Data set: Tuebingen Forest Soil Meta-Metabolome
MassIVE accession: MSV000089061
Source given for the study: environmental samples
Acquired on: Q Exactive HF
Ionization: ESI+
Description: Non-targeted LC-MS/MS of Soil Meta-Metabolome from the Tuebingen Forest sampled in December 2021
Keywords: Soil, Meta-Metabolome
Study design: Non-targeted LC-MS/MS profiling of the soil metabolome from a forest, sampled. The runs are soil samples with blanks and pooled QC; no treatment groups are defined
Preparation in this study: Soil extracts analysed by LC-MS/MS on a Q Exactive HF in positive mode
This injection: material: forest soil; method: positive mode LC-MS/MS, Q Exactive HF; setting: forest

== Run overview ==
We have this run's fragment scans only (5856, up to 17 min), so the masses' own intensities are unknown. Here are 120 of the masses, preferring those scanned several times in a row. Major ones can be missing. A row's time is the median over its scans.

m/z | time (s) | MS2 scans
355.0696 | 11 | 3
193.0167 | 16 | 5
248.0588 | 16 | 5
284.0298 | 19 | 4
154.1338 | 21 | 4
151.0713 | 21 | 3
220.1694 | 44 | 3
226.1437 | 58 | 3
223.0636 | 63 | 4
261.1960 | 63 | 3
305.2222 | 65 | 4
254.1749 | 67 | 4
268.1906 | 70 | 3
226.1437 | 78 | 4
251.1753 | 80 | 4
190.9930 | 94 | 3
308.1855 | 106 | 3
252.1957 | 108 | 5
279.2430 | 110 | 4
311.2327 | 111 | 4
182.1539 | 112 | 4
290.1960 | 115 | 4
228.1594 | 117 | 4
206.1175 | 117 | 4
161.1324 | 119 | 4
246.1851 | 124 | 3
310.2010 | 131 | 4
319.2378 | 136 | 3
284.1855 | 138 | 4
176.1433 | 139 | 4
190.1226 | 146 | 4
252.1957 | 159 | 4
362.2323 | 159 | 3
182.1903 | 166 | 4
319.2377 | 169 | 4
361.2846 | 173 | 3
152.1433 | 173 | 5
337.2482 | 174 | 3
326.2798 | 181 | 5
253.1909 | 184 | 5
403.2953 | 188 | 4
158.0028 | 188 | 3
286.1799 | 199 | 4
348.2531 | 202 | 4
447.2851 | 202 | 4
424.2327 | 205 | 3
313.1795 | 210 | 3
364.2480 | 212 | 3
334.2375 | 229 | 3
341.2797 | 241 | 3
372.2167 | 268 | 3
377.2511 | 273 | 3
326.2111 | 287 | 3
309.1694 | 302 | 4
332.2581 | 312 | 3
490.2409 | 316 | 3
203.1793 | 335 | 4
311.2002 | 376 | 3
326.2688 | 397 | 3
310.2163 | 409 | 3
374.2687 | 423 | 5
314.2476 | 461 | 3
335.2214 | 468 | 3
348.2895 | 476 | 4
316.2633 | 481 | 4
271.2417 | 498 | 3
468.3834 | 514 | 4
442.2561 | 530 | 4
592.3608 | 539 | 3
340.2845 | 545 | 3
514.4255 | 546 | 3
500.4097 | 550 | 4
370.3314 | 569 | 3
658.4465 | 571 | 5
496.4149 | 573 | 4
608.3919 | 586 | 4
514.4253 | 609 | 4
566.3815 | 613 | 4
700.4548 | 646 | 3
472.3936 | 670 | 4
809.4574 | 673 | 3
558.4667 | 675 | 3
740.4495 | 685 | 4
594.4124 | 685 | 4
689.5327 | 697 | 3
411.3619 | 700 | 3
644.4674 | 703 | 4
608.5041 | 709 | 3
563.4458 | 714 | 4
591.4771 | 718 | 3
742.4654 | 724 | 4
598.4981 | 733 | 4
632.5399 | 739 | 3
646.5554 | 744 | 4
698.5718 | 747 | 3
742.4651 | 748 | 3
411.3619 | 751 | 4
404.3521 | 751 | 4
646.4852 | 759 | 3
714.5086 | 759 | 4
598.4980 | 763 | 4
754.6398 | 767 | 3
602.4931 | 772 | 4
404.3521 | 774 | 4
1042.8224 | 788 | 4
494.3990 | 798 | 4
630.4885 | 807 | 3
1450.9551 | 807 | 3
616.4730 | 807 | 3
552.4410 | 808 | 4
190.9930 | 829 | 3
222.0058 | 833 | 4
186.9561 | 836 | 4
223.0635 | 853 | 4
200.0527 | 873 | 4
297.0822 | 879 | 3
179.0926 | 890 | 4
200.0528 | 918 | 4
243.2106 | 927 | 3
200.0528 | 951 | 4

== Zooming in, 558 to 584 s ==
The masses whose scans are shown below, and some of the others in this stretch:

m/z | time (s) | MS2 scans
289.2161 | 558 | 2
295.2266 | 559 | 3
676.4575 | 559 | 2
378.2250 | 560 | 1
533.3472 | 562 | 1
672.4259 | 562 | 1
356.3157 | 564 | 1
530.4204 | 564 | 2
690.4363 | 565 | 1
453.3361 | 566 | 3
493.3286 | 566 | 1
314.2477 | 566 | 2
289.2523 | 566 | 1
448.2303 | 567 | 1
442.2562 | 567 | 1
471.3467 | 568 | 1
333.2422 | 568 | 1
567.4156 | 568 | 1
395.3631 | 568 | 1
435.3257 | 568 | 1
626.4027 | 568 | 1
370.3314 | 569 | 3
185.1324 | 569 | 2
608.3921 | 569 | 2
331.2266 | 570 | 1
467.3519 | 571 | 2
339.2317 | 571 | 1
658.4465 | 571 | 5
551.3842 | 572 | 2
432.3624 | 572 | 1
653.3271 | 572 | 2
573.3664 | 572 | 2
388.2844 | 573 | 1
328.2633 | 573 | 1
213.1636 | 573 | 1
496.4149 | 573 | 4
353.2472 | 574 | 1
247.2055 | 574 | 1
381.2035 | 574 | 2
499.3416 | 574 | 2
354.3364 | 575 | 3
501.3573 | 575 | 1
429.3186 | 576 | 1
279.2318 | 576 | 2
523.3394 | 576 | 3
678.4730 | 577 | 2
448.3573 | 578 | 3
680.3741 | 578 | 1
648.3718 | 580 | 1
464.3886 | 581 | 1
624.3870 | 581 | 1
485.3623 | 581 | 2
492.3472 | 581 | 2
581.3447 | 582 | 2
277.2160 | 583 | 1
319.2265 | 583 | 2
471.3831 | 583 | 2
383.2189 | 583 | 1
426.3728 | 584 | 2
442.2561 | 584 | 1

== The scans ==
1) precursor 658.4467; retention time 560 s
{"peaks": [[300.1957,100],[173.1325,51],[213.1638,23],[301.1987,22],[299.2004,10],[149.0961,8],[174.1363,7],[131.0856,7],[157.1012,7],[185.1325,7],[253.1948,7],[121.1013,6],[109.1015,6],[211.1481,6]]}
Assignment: Tentative formulas, best first: C42H60NO5+ 0.51. If C42H60NO5+: fragments: 300.1957 C19H26NO2+, 299.2004 C20H27O2+, 253.1948 C19H25+, 213.1638 C16H21+, 211.1481 C16H19+, 149.0961 C10H13O+, 109.1015 C8H13+. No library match.

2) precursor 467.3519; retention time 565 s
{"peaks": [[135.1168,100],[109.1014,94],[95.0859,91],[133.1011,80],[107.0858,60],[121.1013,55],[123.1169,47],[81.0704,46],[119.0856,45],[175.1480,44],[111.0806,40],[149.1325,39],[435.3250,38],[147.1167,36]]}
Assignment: Ion formula C31H47O3+; adduct and structure open.
Assigned peaks:
  m/z 81.0704 C6H9+
  m/z 95.0859 C7H11+
  m/z 107.0858 C8H11+
  m/z 109.1014 C8H13+
  m/z 111.0806 C7H11O+
  m/z 119.0856 C9H11+
  m/z 175.1480 C13H19+
  m/z 435.3250 C30H43O2+ (CH4O lost)

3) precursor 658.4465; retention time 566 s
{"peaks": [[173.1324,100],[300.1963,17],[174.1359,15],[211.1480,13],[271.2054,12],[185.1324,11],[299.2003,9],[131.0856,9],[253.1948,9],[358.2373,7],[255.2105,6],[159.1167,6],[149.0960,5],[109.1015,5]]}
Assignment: Tentative formulas, best first: C42H60NO5+ 0.54. If C42H60NO5+: assigned ions: 358.2373 C22H32NO3+, 300.1963 C19H26NO2+, 299.2003 C20H27O2+, 271.2054 C19H27O+, 255.2105 C19H27+, 253.1948 C19H25+, 211.1480 C16H19+, 149.0960 C10H13O+, 109.1015 C8H13+. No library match.

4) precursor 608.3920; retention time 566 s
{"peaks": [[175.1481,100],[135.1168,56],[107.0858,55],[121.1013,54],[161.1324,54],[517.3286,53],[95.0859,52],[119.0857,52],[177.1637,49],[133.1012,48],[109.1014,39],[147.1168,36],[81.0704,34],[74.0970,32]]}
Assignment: Mass differences fit C3H9NO2 to 517.3286. Tentative formulas, best first: C30H59NO9P+ 0.66. Top candidate: [M+H]+ of C30H58NO9P. If C30H59NO9P+: fragments: 517.3286 C27H50O7P+, 177.1637 C13H21+, 175.1481 C13H19+, 119.0857 C9H11+, 109.1014 C8H13+, 107.0858 C8H11+, 95.0859 C7H11+, 81.0704 C6H9+, 74.0970 C4H12N+. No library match.

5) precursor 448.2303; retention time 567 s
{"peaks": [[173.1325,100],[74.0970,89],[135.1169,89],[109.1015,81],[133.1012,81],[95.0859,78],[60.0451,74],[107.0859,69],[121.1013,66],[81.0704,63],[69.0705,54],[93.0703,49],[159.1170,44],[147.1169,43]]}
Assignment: Ion formula probably C22H35NNaO7+. This ion alone may not settle the call.
Assigned peaks:
  m/z 60.0451 C2H6NO+
  m/z 69.0705 C5H9+
  m/z 74.0970 C4H12N+
  m/z 81.0704 C6H9+
  m/z 93.0703 C7H9+
  m/z 95.0859 C7H11+
  m/z 107.0859 C8H11+
  m/z 109.1015 C8H13+

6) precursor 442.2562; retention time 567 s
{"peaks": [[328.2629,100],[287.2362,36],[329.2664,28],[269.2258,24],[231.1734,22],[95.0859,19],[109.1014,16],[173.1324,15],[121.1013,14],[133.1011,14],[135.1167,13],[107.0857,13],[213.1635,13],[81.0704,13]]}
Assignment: Small ions: 109.1014 C8H13+, 107.0857 C8H11+, 95.0859 C7H11+, 81.0704 C6H9+. Formula: undetermined. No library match.

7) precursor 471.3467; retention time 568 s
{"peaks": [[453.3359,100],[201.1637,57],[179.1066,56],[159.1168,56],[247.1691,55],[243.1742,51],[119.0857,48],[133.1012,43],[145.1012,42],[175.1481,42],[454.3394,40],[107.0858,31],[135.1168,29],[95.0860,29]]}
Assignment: Ion formula C30H47O4+; adduct and structure open.
Assigned peaks:
  m/z 95.0860 C7H11+
  m/z 107.0858 C8H11+
  m/z 119.0857 C9H11+
  m/z 175.1481 C13H19+
  m/z 179.1066 C11H15O2+
  m/z 201.1637 C15H21+
  m/z 243.1742 C17H23O+
  m/z 247.1691 C16H23O2+
  m/z 453.3359 C30H45O3+ (H2O lost)

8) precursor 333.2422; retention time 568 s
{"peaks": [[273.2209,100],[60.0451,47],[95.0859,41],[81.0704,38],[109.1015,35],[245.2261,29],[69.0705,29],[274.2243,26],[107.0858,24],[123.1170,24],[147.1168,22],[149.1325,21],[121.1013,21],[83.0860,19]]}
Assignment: Ion formula C21H33O3+; adduct and structure open.
Assigned peaks:
  m/z 69.0705 C5H9+
  m/z 81.0704 C6H9+
  m/z 83.0860 C6H11+
  m/z 95.0859 C7H11+
  m/z 107.0858 C8H11+
  m/z 109.1015 C8H13+
  m/z 245.2261 C18H29+ (C3H4O3 lost)
  m/z 273.2209 C19H29O+ (C2H4O2 lost)

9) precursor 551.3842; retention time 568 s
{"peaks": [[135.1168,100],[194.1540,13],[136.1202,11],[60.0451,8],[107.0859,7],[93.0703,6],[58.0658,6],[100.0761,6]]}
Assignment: Small ions: 107.0859 C8H11+, 100.0761 C5H10NO+, 93.0703 C7H9+. Tentative formulas, best first: C34H51N2O4+ 0.49. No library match.

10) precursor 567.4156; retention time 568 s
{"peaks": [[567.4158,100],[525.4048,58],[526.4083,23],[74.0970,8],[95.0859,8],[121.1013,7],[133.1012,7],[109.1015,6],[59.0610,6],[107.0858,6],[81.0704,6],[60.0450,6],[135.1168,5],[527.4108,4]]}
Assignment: Ion formula C35H55N2O4+; adduct and structure open. This ion alone may not settle the call.
Assigned peaks:
  m/z 59.0610 C2H7N2+
  m/z 60.0450 C2H6NO+
  m/z 74.0970 C4H12N+
  m/z 81.0704 C6H9+
  m/z 95.0859 C7H11+
  m/z 107.0858 C8H11+
  m/z 109.1015 C8H13+
  m/z 525.4048 C33H53N2O3+ (C2H2O lost)
  m/z 567.4158 C35H55N2O4+ (precursor)

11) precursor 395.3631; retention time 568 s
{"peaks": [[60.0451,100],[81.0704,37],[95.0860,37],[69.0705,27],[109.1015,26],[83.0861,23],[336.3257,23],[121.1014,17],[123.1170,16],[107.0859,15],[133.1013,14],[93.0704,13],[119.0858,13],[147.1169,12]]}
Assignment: Ion formula probably C24H47N2O2+. This ion alone may not settle the call.
Assigned peaks:
  m/z 60.0451 C2H6NO+
  m/z 69.0705 C5H9+
  m/z 81.0704 C6H9+
  m/z 83.0861 C6H11+
  m/z 93.0704 C7H9+
  m/z 95.0860 C7H11+
  m/z 107.0859 C8H11+
  m/z 109.1015 C8H13+
  m/z 119.0858 C9H11+
  m/z 336.3257 C22H42NO+ (C2H5NO lost)

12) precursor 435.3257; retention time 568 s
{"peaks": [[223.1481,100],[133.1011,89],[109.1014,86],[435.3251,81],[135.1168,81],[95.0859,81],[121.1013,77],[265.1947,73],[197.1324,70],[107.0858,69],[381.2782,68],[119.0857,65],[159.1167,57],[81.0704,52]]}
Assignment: Ion formula C30H43O2+; adduct and structure open.
Assigned peaks:
  m/z 81.0704 C6H9+
  m/z 95.0859 C7H11+
  m/z 107.0858 C8H11+
  m/z 109.1014 C8H13+
  m/z 119.0857 C9H11+
  m/z 197.1324 C15H17+
  m/z 223.1481 C17H19+
  m/z 265.1947 C20H25+ (C10H18O2 lost)
  m/z 381.2782 C26H37O2+ (C4H6 lost)
  m/z 435.3251 C30H43O2+ (precursor)

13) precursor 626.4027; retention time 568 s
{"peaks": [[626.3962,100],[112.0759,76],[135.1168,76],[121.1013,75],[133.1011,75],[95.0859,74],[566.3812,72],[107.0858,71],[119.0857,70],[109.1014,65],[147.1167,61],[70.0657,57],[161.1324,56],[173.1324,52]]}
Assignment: Small ions: 119.0857 C9H11+, 112.0759 C6H10NO+, 109.1014 C8H13+, 107.0858 C8H11+, 95.0859 C7H11+. Tentative formulas, best first: C30H61NO10P+ 0.38. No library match.

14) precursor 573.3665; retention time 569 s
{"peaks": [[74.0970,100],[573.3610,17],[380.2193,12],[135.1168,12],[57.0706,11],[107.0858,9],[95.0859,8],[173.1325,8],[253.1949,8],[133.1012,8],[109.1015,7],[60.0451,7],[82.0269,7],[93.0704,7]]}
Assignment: Small ions: 109.1015 C8H13+, 107.0858 C8H11+, 95.0859 C7H11+, 93.0704 C7H9+. Formula: undetermined. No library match.

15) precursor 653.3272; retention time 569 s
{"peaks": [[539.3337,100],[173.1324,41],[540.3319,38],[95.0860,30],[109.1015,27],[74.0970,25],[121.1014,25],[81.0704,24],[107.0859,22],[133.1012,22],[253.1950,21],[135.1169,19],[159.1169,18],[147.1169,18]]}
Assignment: Small ions: 109.1015 C8H13+, 107.0859 C8H11+, 95.0860 C7H11+, 81.0704 C6H9+. Formula: undetermined. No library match.

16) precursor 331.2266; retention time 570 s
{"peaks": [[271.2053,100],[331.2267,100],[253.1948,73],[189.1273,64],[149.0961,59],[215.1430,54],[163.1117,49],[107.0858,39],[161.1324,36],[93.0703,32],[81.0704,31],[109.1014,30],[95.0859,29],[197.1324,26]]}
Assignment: Ion formula C21H31O3+; adduct and structure open.
Assigned peaks:
  m/z 81.0704 C6H9+
  m/z 93.0703 C7H9+
  m/z 95.0859 C7H11+
  m/z 107.0858 C8H11+
  m/z 109.1014 C8H13+
  m/z 149.0961 C10H13O+ (C11H18O2 lost)
  m/z 163.1117 C11H15O+ (C10H16O2 lost)
  m/z 189.1273 C13H17O+ (C8H14O2 lost)
  m/z 197.1324 C15H17+ (C6H14O3 lost)
  m/z 215.1430 C15H19O+ (C6H12O2 lost)
  m/z 253.1948 C19H25+ (C2H6O3 lost)
  m/z 271.2053 C19H27O+ (C2H4O2 lost)
  m/z 331.2267 C21H31O3+ (precursor)

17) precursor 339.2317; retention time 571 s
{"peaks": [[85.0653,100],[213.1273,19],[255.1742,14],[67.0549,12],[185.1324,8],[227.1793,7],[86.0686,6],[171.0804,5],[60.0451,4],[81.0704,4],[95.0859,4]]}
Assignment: Ion formula probably C23H31O2+.
Assigned peaks:
  m/z 67.0549 C5H7+
  m/z 81.0704 C6H9+
  m/z 85.0653 C5H9O+
  m/z 95.0859 C7H11+
  m/z 171.0804 C12H11O+ (C11H20O lost)
  m/z 213.1273 C15H17O+ (C8H14O lost)
  m/z 227.1793 C17H23+ (C6H8O2 lost)
  m/z 255.1742 C18H23O+ (C5H8O lost)

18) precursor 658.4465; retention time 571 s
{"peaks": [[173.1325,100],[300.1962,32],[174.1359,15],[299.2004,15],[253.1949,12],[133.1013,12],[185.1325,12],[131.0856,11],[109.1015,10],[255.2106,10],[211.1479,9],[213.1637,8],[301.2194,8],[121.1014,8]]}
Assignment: Tentative formulas, best first: C42H60NO5+ 0.53. If C42H60NO5+: peaks explained: 300.1962 C19H26NO2+, 299.2004 C20H27O2+, 255.2106 C19H27+, 253.1949 C19H25+, 213.1637 C16H21+, 211.1479 C16H19+, 109.1015 C8H13+. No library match.

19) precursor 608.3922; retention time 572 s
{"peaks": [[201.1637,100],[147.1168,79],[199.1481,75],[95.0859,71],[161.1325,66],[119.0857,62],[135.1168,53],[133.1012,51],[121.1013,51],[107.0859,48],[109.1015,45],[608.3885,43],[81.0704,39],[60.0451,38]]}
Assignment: Ion formula probably C35H55NNaO6+. This ion alone may not settle the call.
Assigned peaks:
  m/z 60.0451 C2H6NO+
  m/z 81.0704 C6H9+
  m/z 95.0859 C7H11+
  m/z 107.0859 C8H11+
  m/z 109.1015 C8H13+
  m/z 119.0857 C9H11+
  m/z 199.1481 C15H19+
  m/z 201.1637 C15H21+
  m/z 608.3885 C35H55NNaO6+ (precursor)

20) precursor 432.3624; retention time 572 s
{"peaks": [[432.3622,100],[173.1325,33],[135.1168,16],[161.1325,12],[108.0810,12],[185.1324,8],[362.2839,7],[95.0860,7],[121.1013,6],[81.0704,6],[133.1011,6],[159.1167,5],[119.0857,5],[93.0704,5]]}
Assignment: Tentative formulas, best first: C31H46N+ 0.89. Top candidate: [M+H]+ of C31H45N. If C31H46N+: assigned ions: 362.2839 C26H36N+, 119.0857 C9H11+, 108.0810 C7H10N+, 95.0860 C7H11+, 93.0704 C7H9+, 81.0704 C6H9+. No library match.

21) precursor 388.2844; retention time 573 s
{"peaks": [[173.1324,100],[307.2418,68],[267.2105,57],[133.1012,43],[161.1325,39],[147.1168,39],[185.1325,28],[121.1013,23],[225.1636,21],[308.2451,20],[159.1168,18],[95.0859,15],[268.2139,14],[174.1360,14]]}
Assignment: Ion C24H38NO3+, likely [M+NH4]+ of C24H34O3; structure open.
Assigned peaks:
  m/z 95.0859 C7H11+
  m/z 225.1636 C17H21+ (C7H17NO3 lost)
  m/z 267.2105 C20H27+ (C4H11NO3 lost)
  m/z 307.2418 C23H31+

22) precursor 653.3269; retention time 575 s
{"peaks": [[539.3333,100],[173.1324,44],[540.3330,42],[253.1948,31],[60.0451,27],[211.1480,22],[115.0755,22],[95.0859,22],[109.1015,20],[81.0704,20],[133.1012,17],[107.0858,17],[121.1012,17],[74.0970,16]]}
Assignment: Small ions: 115.0755 C6H11O2+, 109.1015 C8H13+, 107.0858 C8H11+, 95.0859 C7H11+. Formula: undetermined. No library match.

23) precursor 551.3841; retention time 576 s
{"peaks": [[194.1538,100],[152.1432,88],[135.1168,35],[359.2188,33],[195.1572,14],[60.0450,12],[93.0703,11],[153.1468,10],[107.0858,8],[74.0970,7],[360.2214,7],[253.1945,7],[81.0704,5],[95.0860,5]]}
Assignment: Small ions: 152.1432 C10H18N+, 107.0858 C8H11+, 93.0703 C7H9+. Formula: undetermined. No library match.

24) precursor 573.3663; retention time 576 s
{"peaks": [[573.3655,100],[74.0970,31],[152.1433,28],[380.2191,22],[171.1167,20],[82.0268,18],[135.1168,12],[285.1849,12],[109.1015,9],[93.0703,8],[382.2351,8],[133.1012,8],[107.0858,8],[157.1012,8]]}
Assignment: Small ions: 152.1433 C10H18N+, 109.1015 C8H13+, 107.0858 C8H11+, 93.0703 C7H9+. Formula: undetermined. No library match.

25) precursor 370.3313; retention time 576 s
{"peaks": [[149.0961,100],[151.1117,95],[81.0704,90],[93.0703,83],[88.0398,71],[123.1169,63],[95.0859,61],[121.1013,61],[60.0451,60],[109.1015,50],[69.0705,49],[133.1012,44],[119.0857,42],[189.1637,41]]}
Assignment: Ion C22H44NO3+, likely [M+H]+ of C22H43NO3; structure open.
Assigned peaks:
  m/z 60.0451 C2H6NO+
  m/z 69.0705 C5H9+
  m/z 81.0704 C6H9+
  m/z 88.0398 C3H6NO2+
  m/z 93.0703 C7H9+
  m/z 95.0859 C7H11+
  m/z 109.1015 C8H13+
  m/z 119.0857 C9H11+
  m/z 149.0961 C10H13O+
  m/z 151.1117 C10H15O+
  m/z 189.1637 C14H21+

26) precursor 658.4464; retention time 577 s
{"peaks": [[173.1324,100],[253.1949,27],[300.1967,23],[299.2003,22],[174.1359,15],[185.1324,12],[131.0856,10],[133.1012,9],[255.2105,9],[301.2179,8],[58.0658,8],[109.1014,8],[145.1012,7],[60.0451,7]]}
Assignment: Tentative formulas, best first: C42H60NO5+ 0.52. If C42H60NO5+: assigned product ions: 300.1967 C19H26NO2+, 299.2003 C20H27O2+, 255.2105 C19H27+, 253.1949 C19H25+, 109.1014 C8H13+, 60.0451 C2H6NO+, 58.0658 C3H8N+. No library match.

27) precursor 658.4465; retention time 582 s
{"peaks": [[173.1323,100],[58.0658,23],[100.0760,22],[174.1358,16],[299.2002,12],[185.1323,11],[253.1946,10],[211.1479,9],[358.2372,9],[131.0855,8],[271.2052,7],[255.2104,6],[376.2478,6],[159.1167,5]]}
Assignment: Tentative formulas, best first: C42H60NO5+ 0.51. If C42H60NO5+: peaks explained: 376.2478 C22H34NO4+, 358.2372 C22H32NO3+, 299.2002 C20H27O2+, 271.2052 C19H27O+, 255.2104 C19H27+, 253.1946 C19H25+, 211.1479 C16H19+, 100.0760 C5H10NO+, 58.0658 C3H8N+. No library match.

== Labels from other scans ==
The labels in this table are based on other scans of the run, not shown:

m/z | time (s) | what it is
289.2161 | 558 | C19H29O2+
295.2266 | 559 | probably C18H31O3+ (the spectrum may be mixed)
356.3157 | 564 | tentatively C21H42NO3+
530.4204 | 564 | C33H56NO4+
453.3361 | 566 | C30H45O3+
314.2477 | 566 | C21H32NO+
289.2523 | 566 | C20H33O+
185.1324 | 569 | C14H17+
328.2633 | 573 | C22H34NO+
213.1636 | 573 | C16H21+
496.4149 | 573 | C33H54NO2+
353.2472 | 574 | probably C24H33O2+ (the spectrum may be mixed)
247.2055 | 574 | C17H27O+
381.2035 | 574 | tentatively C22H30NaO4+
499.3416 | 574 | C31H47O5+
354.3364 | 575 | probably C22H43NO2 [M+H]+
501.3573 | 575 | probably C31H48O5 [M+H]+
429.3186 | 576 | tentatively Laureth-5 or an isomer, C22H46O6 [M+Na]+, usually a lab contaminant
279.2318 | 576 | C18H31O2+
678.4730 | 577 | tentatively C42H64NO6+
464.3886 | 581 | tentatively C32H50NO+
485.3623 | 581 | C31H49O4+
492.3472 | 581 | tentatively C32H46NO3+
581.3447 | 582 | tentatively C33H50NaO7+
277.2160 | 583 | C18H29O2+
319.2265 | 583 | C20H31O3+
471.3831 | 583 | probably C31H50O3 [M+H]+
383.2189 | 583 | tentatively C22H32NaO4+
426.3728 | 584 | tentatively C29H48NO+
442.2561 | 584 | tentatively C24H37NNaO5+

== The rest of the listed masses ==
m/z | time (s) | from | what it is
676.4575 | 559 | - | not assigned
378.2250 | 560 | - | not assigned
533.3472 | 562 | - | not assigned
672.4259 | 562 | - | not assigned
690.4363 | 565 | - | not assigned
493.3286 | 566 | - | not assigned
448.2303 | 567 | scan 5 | tentatively C22H35NNaO7+
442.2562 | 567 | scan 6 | not assigned
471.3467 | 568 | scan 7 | C30H47O4+
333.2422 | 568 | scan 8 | C21H33O3+
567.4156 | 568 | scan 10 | probably C35H55N2O4+
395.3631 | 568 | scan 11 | tentatively C24H47N2O2+
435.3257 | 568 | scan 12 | C30H43O2+
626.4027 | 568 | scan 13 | not assigned
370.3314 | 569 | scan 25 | probably C22H43NO3 [M+H]+
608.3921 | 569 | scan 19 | tentatively C35H55NNaO6+
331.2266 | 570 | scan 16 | C21H31O3+
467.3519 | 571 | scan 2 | C31H47O3+
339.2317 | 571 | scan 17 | tentatively C23H31O2+
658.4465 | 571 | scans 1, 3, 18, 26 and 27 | not assigned
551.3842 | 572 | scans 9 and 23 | not assigned
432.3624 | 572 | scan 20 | not assigned
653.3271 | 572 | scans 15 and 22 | not assigned
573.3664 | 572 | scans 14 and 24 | not assigned
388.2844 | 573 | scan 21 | probably C24H34O3 [M+NH4]+
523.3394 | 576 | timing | probably [M+Na]+ of the molecule that gives 501.3573 (C31H48O5)
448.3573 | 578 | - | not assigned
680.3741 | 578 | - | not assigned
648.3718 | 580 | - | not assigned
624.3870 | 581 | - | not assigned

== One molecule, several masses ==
- At 575 s, 2 masses probably come from one molecule, C31H48O5: 501.3573 [M+H]+ and 523.3394 [M+Na]+.